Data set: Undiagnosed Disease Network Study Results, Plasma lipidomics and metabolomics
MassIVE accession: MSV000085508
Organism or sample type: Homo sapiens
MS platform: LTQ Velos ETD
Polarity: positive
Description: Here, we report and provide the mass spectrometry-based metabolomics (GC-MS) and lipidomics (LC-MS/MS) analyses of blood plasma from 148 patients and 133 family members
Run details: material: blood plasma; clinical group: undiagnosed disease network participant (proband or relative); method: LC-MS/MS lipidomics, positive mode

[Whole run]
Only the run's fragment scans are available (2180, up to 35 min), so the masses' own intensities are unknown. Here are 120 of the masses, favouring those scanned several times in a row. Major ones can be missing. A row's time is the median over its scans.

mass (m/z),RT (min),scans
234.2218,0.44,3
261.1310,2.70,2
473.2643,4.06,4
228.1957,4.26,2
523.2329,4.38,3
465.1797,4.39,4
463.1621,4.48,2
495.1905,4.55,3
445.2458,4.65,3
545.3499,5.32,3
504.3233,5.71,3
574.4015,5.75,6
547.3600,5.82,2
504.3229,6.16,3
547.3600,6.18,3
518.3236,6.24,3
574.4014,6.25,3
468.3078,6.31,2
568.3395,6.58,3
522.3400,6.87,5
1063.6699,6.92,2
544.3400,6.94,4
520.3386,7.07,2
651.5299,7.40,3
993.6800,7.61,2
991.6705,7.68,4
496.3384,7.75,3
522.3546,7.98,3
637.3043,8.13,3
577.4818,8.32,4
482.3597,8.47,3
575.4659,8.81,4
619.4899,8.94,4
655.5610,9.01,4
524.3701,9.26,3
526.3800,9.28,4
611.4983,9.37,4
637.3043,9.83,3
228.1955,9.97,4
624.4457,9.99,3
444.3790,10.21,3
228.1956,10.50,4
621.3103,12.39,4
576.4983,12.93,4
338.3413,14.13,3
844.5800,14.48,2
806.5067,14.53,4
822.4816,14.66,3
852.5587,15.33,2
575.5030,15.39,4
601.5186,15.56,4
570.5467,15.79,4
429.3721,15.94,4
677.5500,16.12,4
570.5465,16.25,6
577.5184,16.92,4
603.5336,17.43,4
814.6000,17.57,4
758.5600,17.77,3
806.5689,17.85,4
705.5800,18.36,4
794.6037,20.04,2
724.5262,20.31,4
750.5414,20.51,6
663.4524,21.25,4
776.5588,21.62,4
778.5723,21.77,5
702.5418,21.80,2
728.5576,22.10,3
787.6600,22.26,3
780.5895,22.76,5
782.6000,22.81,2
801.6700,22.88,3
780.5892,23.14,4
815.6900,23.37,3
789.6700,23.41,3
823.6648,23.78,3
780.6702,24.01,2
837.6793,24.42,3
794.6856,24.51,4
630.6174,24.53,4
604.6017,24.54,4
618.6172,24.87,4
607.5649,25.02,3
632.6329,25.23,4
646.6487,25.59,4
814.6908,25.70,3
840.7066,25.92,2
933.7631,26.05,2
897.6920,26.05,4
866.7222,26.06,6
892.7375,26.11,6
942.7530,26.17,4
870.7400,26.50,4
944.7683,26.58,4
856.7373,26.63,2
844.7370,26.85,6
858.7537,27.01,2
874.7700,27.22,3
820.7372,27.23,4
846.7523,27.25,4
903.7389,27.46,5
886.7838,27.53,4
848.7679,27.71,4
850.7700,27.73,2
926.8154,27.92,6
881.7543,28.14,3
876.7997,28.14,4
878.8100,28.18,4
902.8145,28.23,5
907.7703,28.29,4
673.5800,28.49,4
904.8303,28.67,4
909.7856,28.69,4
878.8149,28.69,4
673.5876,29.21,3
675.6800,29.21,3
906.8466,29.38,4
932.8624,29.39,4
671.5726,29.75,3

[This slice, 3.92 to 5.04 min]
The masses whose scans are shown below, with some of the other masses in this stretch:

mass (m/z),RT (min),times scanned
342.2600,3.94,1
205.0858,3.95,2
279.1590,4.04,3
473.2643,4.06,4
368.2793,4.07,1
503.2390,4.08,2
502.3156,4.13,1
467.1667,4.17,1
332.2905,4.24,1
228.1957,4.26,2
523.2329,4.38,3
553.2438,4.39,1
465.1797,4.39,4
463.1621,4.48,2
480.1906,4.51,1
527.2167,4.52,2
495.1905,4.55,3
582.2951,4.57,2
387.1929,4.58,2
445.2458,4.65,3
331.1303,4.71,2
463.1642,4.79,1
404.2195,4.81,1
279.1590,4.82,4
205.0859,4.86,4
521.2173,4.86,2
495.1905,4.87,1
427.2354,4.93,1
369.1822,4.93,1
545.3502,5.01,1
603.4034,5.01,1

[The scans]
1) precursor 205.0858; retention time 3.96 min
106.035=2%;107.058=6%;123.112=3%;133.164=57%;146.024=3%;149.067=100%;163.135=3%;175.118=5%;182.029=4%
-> The ion is C12H13O3+. A better scan would help confirm this. Some main peaks are unassigned, so the spectrum may be mixed.

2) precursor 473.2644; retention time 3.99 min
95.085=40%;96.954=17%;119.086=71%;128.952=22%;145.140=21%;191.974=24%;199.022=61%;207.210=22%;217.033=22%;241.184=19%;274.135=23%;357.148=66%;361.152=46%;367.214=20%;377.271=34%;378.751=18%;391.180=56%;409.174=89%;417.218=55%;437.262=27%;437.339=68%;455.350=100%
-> Small ions: 119.086 C9H11+, 95.085 C7H11+.

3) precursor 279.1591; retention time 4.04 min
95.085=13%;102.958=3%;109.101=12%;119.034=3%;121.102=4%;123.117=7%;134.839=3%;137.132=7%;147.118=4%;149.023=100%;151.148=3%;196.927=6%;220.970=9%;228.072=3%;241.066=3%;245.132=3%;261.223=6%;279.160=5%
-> Likely formula C16H22O4 ([M+H]+, ion C16H23O4+). (p = 0.91).
Peak formulas, by exact mass:
- 279.160 precursor
- 149.023 C8H5O3+
- 137.132 C10H17+
- 123.117 C9H15+
- 121.102 C9H13+
- 109.101 C8H13+
- 95.085 C7H11+

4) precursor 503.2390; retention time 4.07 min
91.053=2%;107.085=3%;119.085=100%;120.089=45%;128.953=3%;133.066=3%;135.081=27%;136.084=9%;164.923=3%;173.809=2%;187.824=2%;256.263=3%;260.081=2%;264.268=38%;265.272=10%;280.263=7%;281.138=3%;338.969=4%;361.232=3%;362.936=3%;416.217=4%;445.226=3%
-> Small ions: 135.081 C9H11O+, 119.085 C9H11+.

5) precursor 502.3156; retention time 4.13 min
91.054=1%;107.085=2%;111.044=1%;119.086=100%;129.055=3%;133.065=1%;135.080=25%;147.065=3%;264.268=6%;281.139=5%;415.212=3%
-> Level 4: C29H44NO6+.
Peak formulas, by exact mass:
- 281.139 C15H21O5+
- 264.268 C18H34N+
- 135.080 C9H11O+
- 119.086 C9H11+

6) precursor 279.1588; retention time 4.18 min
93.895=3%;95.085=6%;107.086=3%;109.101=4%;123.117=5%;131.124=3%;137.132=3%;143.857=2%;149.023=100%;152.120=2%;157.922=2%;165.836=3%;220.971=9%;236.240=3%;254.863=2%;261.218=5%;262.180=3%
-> Likely formula C16H22O4 ([M+H]+, ion C16H23O4+). (p = 0.93).
Peak formulas, by exact mass:
- 149.023 C8H5O3+
- 123.117 C9H15+
- 95.085 C7H11+

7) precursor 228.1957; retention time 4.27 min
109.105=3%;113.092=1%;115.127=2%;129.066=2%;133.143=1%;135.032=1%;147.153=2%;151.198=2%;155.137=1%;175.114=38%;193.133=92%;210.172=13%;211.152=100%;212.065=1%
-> The ion is C13H26NO2+. A better scan would help confirm this. Some main peaks are unassigned, so the spectrum may be mixed.

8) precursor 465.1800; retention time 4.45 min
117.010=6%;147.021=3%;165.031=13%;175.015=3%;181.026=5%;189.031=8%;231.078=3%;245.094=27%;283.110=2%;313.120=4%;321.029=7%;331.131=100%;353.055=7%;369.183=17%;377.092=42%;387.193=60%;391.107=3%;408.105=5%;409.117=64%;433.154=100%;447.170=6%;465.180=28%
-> Neutral losses: CH4O to 433.154, C4H8 to 409.117. Candidate ion formulas, none certain: C20H35O8P2+, score 0.56. If right, neutral C20H34O8P2, [M+H]+. Under C20H35O8P2+: peaks explained: 447.170 C20H33O7P2+, 433.154 C19H31O7P2+, 409.117 C16H27O8P2+, 377.092 C15H23O7P2+, 369.183 C19H30O5P+, 353.055 C12H19O8P2+, 321.029 C11H15O7P2+, 313.120 C15H22O5P+, 245.094 C11H18O4P+, 189.031 C7H10O4P+, 181.026 C5H10O5P+, 165.031 C5H10O4P+.

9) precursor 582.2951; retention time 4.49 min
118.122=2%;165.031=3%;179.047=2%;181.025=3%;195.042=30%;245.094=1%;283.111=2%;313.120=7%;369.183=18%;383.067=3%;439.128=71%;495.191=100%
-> Candidate ion formulas, none certain: C26H50NO9P2+, score 0.27.

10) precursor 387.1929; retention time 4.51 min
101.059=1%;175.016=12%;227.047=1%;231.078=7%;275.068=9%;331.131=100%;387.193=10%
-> Neutral losses: C4H8 to 331.131. Candidate ion formulas, none certain: C19H32O6P+, score 0.22.

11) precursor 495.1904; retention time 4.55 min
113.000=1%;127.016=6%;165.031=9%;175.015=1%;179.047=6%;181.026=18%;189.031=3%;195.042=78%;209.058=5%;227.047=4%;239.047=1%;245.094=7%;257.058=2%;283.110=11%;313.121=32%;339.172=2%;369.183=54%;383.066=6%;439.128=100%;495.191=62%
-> Neutral losses: C4H8 to 439.128. Candidate ion formulas, none certain: C21H37O9P2+, score 0.79. If right, neutral C21H36O9P2, [M+H]+. Under C21H37O9P2+: fragments: 439.128 C17H29O9P2+, 383.066 C13H21O9P2+, 369.183 C19H30O5P+, 313.121 C15H22O5P+, 283.110 C14H20O4P+, 245.094 C11H18O4P+, 209.058 C7H14O5P+, 195.042 C6H12O5P+, 181.026 C5H10O5P+, 179.047 C6H12O4P+, 165.031 C5H10O4P+, 127.016 C2H8O4P+.

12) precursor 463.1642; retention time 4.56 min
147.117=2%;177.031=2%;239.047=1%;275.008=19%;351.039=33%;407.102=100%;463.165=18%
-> Neutral losses: C4H8 to 407.102. Candidate ion formulas, none certain: C20H33O8P2+, score 0.13.

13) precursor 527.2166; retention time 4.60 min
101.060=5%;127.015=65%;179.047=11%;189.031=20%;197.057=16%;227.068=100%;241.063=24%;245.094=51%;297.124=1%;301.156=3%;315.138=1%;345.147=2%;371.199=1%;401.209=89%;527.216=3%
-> Likely formula C22H40O10P2 ([M+H]+, ion C22H41O10P2+). (p = 0.81).
Peak formulas, by exact mass:
- 527.216 precursor
- 401.209 C20H34O6P+
- 245.094 C11H18O4P+
- 241.063 C11H14O4P+
- 227.068 C7H16O6P+
- 197.057 C6H14O5P+
- 189.031 C7H10O4P+
- 179.047 C6H12O4P+
- 127.015 C2H8O4P+
- 101.060 C5H9O2+
Possible structures for C22H40O10P2 [M+H]+ (probability):
- COP(=O)(OC)OCC(CO)(CO)COP(=O)(OC)Oc1ccc(C(C)(C)C)cc1C(C)(C)C (in silico), p=0.14
- something else, p=0.86

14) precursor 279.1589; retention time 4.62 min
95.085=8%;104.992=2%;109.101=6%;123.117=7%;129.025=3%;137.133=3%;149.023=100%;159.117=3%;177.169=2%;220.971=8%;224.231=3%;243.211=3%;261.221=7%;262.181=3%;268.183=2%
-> Tentatively Dibutyl phthalate, CCCCOC(=O)c1ccccc1C(=O)OCCCC or a related isomer (C16H22O4, [M+H]+). (p = 0.50).
Peak formulas, by exact mass:
- 149.023 C8H5O3+
- 123.117 C9H15+
- 109.101 C8H13+
- 95.085 C7H11+

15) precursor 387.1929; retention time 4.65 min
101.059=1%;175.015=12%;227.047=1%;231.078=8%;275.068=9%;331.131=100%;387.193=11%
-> Neutral losses: C4H8 to 331.131. Candidate ion formulas, none certain: C19H32O6P+, score 0.22.

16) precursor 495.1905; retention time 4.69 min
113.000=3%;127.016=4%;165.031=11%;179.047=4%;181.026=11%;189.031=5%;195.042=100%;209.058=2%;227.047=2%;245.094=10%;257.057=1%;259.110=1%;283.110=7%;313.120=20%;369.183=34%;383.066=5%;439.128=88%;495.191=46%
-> Neutral losses: C4H8 to 439.128. Candidate ion formulas, none certain: C21H37O9P2+, score 0.79. If right, neutral C21H36O9P2, [M+H]+. Under C21H37O9P2+: fragments: 439.128 C17H29O9P2+, 383.066 C13H21O9P2+, 369.183 C19H30O5P+, 313.120 C15H22O5P+, 283.110 C14H20O4P+, 245.094 C11H18O4P+, 195.042 C6H12O5P+, 189.031 C7H10O4P+, 181.026 C5H10O5P+, 179.047 C6H12O4P+, 165.031 C5H10O4P+.

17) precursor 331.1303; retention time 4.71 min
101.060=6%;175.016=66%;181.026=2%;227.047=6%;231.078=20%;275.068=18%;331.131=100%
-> Tentative composition C15H24O6P+. (p = 0.50).
Peak formulas, by exact mass:
- 331.131 precursor
- 275.068 C11H16O6P+ (loss of C4H8)
- 231.078 C10H16O4P+
- 227.047 C10H12O4P+
- 175.016 C6H8O4P+
- 101.060 C5H9O2+
Possible structures for C15H23O6P [M+H]+ (probability):
- CCCCOP(=O)(OCC1(CO)COC1)Oc1ccccc1 (in silico), p=0.15
- something else, p=0.85

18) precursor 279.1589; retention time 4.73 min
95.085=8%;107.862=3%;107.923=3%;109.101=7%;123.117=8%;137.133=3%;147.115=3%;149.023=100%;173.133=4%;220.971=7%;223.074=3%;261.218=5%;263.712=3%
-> Tentatively Dibutyl phthalate, CCCCOC(=O)c1ccccc1C(=O)OCCCC or a related isomer (C16H22O4, [M+H]+). (p = 0.50).
Peak formulas, by exact mass:
- 173.133 C13H17+
- 149.023 C8H5O3+
- 123.117 C9H15+
- 109.101 C8H13+
- 95.085 C7H11+

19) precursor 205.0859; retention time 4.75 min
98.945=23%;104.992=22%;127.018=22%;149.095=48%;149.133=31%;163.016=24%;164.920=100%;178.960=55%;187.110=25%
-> Tentative composition C12H13O3+. A better scan would help confirm this.

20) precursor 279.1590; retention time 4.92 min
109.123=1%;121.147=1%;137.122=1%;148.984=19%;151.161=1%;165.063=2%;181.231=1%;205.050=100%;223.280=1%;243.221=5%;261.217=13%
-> Tentative composition C16H23O4+. A better scan would help confirm this. Some main peaks are unassigned, so the spectrum may be mixed.

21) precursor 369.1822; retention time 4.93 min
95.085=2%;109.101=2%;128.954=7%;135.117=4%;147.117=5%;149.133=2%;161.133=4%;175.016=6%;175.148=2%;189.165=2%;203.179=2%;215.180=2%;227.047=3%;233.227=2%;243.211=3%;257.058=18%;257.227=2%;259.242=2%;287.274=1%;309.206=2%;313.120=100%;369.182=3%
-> Neutral losses: C4H8 to 313.120. Candidate ion formulas, none certain: C19H30O5P+, score 0.56. If right, neutral C19H29O5P, [M+H]+. Under C19H30O5P+: fragment formulas: 313.120 C15H22O5P+, 257.058 C11H14O5P+, 175.016 C6H8O4P+, 161.133 C12H17+, 147.117 C11H15+.

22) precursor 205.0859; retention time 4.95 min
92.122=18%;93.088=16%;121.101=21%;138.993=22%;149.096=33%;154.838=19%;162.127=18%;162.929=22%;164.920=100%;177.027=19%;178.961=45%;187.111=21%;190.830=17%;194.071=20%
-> Likely inorganic or metal-containing ion. A better scan would help confirm this. (p = 0.78)

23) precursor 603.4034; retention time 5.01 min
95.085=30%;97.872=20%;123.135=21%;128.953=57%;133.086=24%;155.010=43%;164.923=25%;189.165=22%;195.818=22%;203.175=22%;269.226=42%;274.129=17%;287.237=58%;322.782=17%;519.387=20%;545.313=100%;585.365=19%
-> Small ions: 133.086 C6H13O3+, 95.085 C7H11+.

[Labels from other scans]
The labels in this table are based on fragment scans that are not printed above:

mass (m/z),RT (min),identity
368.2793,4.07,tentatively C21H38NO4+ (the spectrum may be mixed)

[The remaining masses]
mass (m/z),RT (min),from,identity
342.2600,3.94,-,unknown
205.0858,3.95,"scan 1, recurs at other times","probably C12H13O3+ (the spectrum may be mixed) (perhaps background, or a peak's tail)"
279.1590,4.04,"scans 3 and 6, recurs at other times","probably C16H22O4 [M+H]+ (perhaps background, or a peak's tail)"
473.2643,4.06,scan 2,unknown
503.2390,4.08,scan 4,unknown
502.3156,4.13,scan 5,C29H44NO6+
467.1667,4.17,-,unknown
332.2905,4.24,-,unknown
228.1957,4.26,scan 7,probably C13H26NO2+ (the spectrum may be mixed)
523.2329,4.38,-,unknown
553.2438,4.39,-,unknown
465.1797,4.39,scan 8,unknown
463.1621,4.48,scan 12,unknown
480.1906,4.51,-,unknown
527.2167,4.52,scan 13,probably C22H40O10P2 [M+H]+
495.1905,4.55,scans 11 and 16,unknown
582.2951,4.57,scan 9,unknown
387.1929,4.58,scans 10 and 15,unknown
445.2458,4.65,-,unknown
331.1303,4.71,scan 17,tentatively C15H24O6P+
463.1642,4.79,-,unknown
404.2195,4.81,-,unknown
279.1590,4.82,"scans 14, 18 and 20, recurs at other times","tentatively Dibutyl phthalate or an isomer, C16H22O4 [M+H]+, usually a lab contaminant (perhaps background, or a peak's tail)"
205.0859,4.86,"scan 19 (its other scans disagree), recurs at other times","tentatively C12H13O3+ (perhaps background, or a peak's tail)"
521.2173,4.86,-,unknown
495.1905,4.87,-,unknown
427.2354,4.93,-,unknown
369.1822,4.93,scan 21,unknown
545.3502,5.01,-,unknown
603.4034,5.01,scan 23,unknown